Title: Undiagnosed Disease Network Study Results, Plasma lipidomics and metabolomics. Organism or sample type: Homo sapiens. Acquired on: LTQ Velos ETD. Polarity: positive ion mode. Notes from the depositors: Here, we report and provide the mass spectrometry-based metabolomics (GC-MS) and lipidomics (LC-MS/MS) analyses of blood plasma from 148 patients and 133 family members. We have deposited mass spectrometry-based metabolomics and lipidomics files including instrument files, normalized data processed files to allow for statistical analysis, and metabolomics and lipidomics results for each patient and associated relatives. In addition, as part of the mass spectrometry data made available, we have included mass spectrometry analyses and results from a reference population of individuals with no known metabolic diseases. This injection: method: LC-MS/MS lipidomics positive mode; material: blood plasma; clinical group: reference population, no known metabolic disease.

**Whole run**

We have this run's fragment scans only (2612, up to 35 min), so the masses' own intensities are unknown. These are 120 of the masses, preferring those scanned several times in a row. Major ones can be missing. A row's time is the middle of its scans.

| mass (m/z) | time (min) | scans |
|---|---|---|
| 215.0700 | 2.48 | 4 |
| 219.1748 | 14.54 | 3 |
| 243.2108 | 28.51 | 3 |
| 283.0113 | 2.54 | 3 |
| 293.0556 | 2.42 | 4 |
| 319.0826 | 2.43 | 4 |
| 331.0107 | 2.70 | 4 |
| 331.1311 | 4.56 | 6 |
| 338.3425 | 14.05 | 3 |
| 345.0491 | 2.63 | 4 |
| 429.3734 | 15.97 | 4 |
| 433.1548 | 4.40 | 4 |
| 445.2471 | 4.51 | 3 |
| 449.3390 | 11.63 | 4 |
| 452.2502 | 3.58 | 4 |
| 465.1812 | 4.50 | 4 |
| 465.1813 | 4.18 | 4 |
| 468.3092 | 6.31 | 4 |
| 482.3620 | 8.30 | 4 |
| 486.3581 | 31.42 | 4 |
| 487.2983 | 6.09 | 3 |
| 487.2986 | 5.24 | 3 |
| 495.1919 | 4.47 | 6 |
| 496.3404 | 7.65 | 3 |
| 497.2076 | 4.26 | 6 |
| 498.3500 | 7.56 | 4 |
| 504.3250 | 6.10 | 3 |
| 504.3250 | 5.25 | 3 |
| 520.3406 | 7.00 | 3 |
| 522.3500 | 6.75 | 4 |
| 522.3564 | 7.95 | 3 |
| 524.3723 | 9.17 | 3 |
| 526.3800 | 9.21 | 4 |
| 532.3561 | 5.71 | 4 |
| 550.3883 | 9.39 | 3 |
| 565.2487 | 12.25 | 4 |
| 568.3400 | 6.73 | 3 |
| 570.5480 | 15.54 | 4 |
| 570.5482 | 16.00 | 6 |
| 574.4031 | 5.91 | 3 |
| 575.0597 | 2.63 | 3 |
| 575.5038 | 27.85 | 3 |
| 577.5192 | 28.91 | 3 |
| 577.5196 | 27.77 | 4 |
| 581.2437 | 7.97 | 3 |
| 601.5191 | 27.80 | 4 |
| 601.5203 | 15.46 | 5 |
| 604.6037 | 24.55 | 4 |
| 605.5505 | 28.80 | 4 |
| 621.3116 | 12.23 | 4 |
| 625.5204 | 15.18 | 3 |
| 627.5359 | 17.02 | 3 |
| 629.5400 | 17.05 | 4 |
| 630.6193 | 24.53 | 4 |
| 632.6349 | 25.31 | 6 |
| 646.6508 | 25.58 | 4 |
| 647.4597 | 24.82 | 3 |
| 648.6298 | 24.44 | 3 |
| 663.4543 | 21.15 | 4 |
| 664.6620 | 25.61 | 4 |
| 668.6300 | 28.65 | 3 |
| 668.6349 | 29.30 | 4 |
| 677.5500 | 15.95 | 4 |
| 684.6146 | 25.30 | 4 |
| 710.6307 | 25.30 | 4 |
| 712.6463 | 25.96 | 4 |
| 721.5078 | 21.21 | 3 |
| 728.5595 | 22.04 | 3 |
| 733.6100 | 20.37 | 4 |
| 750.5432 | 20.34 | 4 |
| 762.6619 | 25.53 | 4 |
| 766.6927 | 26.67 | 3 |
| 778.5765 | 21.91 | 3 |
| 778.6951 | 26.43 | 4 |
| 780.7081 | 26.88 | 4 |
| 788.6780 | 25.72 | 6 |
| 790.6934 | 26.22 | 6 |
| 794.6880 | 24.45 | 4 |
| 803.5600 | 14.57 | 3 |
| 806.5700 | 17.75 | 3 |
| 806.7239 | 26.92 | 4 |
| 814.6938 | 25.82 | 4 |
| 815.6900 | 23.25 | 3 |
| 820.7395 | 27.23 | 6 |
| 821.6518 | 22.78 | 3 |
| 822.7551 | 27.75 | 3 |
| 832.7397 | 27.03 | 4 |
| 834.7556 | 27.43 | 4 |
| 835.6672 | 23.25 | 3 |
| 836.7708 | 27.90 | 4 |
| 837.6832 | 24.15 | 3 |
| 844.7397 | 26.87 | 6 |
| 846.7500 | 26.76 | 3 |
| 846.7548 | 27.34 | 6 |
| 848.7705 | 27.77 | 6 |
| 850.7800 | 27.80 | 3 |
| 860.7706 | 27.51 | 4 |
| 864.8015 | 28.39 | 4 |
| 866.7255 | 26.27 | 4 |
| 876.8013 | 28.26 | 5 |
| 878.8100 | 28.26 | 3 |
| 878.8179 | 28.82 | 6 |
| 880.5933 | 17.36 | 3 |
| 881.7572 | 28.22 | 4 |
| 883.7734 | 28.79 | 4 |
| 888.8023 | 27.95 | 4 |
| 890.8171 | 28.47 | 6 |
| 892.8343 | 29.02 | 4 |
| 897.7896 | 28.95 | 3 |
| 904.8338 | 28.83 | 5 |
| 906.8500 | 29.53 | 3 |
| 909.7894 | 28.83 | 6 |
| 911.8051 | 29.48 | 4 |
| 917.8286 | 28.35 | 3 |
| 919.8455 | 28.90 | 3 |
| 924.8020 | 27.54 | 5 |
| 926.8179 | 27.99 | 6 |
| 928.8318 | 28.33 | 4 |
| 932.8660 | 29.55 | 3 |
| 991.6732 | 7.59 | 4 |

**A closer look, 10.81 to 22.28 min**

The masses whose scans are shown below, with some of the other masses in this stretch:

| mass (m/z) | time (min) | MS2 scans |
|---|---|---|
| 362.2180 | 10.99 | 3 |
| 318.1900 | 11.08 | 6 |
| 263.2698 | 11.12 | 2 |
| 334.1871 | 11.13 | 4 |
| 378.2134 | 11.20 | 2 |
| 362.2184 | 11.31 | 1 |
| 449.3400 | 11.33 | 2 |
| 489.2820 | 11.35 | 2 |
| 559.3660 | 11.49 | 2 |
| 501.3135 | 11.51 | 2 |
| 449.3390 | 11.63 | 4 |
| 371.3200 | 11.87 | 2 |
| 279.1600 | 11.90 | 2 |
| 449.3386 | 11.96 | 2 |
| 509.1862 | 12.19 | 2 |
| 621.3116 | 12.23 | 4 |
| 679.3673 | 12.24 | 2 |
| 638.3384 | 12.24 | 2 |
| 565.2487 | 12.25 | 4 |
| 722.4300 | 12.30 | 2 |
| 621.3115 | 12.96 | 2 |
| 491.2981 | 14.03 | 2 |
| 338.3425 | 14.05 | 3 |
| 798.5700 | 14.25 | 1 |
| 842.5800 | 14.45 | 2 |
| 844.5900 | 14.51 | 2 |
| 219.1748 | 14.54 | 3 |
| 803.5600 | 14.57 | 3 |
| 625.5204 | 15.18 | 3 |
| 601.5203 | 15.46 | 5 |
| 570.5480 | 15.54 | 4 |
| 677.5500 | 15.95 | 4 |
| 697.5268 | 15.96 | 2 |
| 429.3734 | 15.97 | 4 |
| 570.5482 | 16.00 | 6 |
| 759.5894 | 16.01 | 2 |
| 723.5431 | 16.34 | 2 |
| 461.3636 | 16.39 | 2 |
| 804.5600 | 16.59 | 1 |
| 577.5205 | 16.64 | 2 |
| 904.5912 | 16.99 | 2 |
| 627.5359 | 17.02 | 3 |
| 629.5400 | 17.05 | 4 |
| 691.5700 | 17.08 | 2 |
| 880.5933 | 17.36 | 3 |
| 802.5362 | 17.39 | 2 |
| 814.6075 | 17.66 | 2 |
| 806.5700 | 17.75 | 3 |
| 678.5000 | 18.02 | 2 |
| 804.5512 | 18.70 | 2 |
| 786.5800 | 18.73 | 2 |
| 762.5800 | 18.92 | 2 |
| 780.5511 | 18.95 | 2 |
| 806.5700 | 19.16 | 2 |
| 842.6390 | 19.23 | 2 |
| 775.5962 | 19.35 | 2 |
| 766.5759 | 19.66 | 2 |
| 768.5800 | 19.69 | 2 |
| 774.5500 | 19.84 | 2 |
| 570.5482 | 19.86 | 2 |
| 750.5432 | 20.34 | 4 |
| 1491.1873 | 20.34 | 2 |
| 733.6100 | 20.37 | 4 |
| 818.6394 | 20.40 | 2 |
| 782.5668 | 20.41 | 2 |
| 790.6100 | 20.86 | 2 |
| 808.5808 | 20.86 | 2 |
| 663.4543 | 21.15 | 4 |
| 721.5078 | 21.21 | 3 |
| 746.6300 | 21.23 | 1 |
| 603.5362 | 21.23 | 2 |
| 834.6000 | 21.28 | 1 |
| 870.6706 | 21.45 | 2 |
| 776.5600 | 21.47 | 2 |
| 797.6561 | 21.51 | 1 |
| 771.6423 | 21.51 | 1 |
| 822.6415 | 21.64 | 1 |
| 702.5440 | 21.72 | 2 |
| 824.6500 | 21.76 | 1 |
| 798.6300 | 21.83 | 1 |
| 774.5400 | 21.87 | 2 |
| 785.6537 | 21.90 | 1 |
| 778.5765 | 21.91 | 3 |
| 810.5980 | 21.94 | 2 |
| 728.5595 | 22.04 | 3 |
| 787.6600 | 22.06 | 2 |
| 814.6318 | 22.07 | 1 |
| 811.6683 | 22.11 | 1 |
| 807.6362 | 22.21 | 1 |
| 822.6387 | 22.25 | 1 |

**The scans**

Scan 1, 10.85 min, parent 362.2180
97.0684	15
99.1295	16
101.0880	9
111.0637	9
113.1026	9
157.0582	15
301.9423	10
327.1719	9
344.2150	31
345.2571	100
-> Composition C17H32NO7+; not identified further. This scan alone may not settle the call. Some main peaks are unassigned, so the spectrum may be mixed.

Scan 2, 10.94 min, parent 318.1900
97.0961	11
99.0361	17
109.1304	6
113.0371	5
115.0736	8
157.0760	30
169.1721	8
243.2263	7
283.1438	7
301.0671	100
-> Composition C15H28NO6+; not identified further. This scan alone may not settle the call. Some main peaks are unassigned, so the spectrum may be mixed.

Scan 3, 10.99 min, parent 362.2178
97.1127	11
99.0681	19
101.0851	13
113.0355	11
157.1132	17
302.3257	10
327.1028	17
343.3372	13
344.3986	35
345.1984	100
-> Composition C17H32NO7+; not identified further. This scan alone may not settle the call.

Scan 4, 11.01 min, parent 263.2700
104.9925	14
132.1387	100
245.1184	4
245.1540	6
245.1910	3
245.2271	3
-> Tentative composition C14H35N2O2+.
Peaks:
132.1387 C7H18NO+ loss of C7H17NO

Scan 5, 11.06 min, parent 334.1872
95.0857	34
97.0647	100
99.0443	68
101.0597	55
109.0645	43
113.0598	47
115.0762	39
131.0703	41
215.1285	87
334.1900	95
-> Tentative composition C15H28NO7+. The call may need more than this one scan.
Peaks:
95.0857 C7H11+
97.0647 C6H9O+
99.0443 C5H7O2+
101.0597 C5H9O2+
109.0645 C7H9O+
113.0598 C6H9O2+
115.0762 C6H11O2+
131.0703 C6H11O3+
215.1285 C11H19O4+ loss of C4H9NO3
334.1900 C15H28NO7+ precursor

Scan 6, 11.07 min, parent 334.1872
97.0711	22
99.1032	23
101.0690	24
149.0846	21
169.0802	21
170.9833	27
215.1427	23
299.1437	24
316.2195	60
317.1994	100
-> Unassigned.

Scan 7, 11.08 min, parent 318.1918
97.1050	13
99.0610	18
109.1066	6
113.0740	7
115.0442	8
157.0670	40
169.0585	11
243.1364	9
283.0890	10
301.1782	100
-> Composition C15H28NO6+; not identified further. This scan alone may not settle the call. Some main peaks are unassigned, so the spectrum may be mixed.

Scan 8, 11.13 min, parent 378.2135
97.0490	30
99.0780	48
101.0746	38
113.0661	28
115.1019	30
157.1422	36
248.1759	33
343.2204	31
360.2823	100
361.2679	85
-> No annotation.

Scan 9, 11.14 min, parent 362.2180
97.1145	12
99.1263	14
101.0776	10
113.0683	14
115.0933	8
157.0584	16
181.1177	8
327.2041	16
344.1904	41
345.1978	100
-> Tentative composition C17H32NO7+. This scan alone may not settle the call.

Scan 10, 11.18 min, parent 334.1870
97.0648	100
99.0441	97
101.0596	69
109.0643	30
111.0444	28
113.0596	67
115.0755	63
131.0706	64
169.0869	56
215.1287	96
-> Tentative composition C15H28NO7+. The call may need more than this one scan.
Peaks:
97.0648 C6H9O+
99.0441 C5H7O2+
101.0596 C5H9O2+
109.0643 C7H9O+
111.0444 C6H7O2+
113.0596 C6H9O2+
115.0755 C6H11O2+
131.0706 C6H11O3+
169.0869 C9H13O3+ loss of C6H15NO4
215.1287 C11H19O4+ loss of C4H9NO3

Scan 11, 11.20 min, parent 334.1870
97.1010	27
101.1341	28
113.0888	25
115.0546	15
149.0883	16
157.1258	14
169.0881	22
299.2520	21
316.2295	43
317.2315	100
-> By mass alone: 115.0546 C9H7+, 97.1010 C7H13+.

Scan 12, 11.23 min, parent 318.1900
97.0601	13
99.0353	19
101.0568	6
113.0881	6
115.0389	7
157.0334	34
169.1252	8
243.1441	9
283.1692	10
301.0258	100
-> Composition C15H28NO6+; not identified further. This scan alone may not settle the call. Some main peaks are unassigned, so the spectrum may be mixed.

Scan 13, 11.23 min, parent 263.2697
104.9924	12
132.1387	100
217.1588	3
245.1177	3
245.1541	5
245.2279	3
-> Tentative composition C14H35N2O2+.
Peaks:
132.1387 C7H18NO+ loss of C7H17NO

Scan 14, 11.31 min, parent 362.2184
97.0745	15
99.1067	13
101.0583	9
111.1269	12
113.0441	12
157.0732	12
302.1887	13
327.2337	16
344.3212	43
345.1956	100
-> Tentative composition C17H32NO7+. This scan alone may not settle the call.

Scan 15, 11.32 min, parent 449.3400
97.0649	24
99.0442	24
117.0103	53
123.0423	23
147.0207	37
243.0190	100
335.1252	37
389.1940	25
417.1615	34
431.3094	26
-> Tentative composition C26H45N2O4+. This scan alone may not settle the call.

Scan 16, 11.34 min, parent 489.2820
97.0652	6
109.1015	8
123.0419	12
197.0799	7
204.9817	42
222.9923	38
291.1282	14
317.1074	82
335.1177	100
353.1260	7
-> Tentative composition C26H42NaO7+. This scan alone may not settle the call. Some main peaks are unassigned, so the spectrum may be mixed.

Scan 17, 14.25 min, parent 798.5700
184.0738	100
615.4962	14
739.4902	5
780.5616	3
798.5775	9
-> Likely the lipid PC 36:4;O (C44H80NO9P, [M+H]+).
Peaks:
184.0738 C5H15NO4P+
739.4902 C41H72O9P+ loss of C3H9N

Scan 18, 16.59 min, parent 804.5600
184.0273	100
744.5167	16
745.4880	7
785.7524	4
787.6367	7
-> Tentative composition C46H79NO8P+.

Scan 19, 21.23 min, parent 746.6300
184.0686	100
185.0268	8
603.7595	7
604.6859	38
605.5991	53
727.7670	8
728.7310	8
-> Tentative composition C42H86N2O6P+. The selected precursor is its M+1 isotope peak.

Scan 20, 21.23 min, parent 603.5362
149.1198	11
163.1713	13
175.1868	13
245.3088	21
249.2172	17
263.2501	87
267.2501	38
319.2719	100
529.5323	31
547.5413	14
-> Tentative composition C39H71O4+. This scan alone may not settle the call.

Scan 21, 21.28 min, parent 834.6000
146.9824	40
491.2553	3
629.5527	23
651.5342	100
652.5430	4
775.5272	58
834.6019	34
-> Tentative composition C46H86NNaO8P+.
Peaks:
146.9824 C2H5NaO4P+
629.5527 C41H73O4+
775.5272 C43H77NaO8P+ loss of C3H9N
834.6019 C46H86NNaO8P+ precursor

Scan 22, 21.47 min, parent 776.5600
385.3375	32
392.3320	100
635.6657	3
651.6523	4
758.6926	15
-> Composition C45H79NO7P+; not identified further. This scan alone may not settle the call.
Peaks:
392.3320 C28H42N+

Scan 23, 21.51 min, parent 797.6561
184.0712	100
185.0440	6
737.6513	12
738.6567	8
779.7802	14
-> Tentative composition C46H90N2O6P+. This scan alone may not settle the call.

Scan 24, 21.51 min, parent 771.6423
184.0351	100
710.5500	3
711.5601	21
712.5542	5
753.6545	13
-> Tentative composition C44H88N2O6P+. This scan alone may not settle the call.

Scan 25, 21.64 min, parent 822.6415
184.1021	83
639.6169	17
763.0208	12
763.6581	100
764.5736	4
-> Tentative composition C48H89NO7P+. This scan alone may not settle the call. Some main peaks are unassigned, so the spectrum may be mixed.

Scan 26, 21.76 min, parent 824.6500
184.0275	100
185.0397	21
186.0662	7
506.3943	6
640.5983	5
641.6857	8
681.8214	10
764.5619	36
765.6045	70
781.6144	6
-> Tentative composition C48H91NO7P+. This scan alone may not settle the call.

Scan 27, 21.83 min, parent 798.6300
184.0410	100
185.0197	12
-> Tentative composition C46H87NO7P+. The selected precursor is its M+2 isotope peak.

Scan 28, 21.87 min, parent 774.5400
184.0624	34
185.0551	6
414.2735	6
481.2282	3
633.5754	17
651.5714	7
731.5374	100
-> A weak lead: PE O-38:5, C43H78NO7P, [M+Na]+. This scan alone may not settle the call.
Peaks:
414.2735 C20H42NNaO4P+
651.5714 C42H76NaO3+ loss of CH2NO4P
731.5374 C42H77NaO6P+ loss of HNCO

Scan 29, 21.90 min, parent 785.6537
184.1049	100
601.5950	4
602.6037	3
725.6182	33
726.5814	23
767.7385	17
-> Composition C45H90N2O6P+; not identified further. This scan alone may not settle the call. Some main peaks are unassigned, so the spectrum may be mixed.

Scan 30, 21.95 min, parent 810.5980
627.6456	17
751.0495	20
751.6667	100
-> Composition C44H86NNaO8P+; not identified further. This scan alone may not settle the call. Some main peaks are unassigned, so the spectrum may be mixed.

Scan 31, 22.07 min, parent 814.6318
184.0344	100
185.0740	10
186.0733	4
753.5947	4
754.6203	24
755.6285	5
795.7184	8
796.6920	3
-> Tentative composition C46H89NO8P+.

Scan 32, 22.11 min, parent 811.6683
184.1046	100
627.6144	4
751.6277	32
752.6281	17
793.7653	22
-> Composition C47H92N2O6P+; not identified further. This scan alone may not settle the call. Some main peaks are unassigned, so the spectrum may be mixed.

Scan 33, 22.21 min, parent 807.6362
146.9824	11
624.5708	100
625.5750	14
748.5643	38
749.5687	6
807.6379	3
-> A weak lead: SM 40:2;O2, C45H89N2O6P, [M+Na]+.
Peaks:
146.9824 C2H5NaO4P+
748.5643 C42H80NNaO6P+ loss of C3H9N
807.6379 C45H89N2NaO6P+ precursor

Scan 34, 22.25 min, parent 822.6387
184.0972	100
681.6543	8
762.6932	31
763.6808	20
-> Likely formula C48H88NO7P ([M+H]+, ion C48H89NO7P+). This scan alone may not settle the call.
Peaks:
184.0972 C9H14NO3+
681.6543 C47H85O2+ loss of CH4NO5P

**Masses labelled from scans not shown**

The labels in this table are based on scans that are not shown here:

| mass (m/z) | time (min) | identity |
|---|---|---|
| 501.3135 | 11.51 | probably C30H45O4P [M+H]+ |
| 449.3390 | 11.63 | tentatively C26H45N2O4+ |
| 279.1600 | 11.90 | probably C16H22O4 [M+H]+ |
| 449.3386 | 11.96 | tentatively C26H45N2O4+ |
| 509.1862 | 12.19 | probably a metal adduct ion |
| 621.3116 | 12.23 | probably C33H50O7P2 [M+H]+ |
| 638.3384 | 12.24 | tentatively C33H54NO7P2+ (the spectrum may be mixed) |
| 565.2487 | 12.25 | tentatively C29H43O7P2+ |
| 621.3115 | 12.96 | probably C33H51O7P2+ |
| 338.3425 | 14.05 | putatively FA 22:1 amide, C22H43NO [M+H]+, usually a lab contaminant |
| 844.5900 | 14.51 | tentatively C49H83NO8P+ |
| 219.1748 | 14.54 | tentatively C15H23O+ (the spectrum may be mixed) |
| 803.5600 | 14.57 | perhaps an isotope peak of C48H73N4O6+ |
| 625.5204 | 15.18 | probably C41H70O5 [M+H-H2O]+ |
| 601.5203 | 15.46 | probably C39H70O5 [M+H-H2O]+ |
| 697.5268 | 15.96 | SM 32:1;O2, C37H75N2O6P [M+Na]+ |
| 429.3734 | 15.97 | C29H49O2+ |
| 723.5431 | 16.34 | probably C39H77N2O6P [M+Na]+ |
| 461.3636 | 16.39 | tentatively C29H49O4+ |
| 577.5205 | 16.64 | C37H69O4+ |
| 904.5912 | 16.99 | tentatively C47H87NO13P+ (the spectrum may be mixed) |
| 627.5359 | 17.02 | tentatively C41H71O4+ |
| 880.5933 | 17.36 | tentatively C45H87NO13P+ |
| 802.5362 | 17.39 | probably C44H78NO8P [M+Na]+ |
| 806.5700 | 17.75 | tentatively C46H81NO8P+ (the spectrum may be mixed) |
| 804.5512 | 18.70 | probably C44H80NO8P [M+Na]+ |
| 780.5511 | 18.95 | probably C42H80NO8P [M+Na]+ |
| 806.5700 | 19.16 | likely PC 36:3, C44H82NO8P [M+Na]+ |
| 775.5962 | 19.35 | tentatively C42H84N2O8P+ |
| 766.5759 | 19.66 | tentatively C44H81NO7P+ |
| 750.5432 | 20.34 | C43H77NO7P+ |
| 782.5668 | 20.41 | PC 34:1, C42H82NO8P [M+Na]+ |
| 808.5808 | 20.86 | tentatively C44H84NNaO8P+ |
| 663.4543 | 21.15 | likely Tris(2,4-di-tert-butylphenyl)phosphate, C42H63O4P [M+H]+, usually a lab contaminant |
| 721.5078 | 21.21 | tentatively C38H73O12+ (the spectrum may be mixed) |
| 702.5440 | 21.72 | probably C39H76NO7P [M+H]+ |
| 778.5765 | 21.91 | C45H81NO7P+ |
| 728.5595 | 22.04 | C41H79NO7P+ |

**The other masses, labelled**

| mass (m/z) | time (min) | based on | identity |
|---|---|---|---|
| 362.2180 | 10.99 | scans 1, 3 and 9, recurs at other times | probably C17H32NO7+ (the spectrum may be mixed) (perhaps background, or a peak's tail) |
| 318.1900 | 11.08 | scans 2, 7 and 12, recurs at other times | probably C15H28NO6+ (the spectrum may be mixed) (perhaps background, or a peak's tail) |
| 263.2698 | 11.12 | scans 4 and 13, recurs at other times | tentatively C14H35N2O2+ (perhaps background, or a peak's tail) |
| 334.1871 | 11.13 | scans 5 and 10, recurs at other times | tentatively C15H28NO7+ (perhaps background, or a peak's tail) |
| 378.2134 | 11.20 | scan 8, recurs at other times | unlabelled (perhaps background, or a peak's tail) |
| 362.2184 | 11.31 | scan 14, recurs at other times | tentatively C17H32NO7+ (perhaps background, or a peak's tail) |
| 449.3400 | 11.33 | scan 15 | tentatively C26H45N2O4+ |
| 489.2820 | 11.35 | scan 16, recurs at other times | tentatively C26H42NaO7+ (the spectrum may be mixed) (perhaps background, or a peak's tail) |
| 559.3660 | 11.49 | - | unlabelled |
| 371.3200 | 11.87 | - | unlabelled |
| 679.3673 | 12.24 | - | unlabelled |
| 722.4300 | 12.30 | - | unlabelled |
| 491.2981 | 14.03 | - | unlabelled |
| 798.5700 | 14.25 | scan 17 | likely PC 36:4;O, C44H80NO9P [M+H]+ |
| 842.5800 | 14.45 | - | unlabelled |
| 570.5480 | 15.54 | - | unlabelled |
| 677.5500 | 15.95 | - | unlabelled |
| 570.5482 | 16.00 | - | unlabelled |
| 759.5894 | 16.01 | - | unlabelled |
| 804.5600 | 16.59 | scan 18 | tentatively C46H79NO8P+ |
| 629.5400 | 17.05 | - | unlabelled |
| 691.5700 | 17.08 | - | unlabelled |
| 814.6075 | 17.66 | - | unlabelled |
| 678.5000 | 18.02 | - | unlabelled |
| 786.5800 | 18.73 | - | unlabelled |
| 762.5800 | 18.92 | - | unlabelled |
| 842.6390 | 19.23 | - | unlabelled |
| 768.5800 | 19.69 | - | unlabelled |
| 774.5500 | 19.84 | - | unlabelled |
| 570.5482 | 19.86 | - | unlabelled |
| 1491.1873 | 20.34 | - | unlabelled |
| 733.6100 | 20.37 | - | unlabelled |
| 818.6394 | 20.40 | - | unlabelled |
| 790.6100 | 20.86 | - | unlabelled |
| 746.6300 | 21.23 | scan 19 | perhaps an isotope peak of C42H86N2O6P+ |
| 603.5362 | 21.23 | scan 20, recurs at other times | tentatively C39H71O4+ (perhaps background, or a peak's tail) |
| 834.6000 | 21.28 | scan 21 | tentatively C46H86NNaO8P+ |
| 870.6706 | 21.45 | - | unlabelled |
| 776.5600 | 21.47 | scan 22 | probably C45H79NO7P+ |
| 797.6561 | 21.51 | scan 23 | tentatively C46H90N2O6P+ |
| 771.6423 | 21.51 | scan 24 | tentatively C44H88N2O6P+ |
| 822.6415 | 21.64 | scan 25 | tentatively C48H89NO7P+ (the spectrum may be mixed) |
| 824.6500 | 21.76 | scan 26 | tentatively C48H91NO7P+ |
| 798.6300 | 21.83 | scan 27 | perhaps an isotope peak of C46H87NO7P+ |
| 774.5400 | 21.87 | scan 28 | tentatively PE O-38:5, C43H78NO7P [M+Na]+ |
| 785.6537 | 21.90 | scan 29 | probably C45H90N2O6P+ (the spectrum may be mixed) |
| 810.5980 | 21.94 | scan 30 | probably C44H86NNaO8P+ (the spectrum may be mixed) |
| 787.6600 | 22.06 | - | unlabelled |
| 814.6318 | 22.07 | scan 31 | tentatively C46H89NO8P+ |
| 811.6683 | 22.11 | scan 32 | probably C47H92N2O6P+ (the spectrum may be mixed) |
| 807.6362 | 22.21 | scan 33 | tentatively SM 40:2;O2, C45H89N2O6P [M+Na]+ |
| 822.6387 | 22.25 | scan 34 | probably C48H88NO7P [M+H]+ |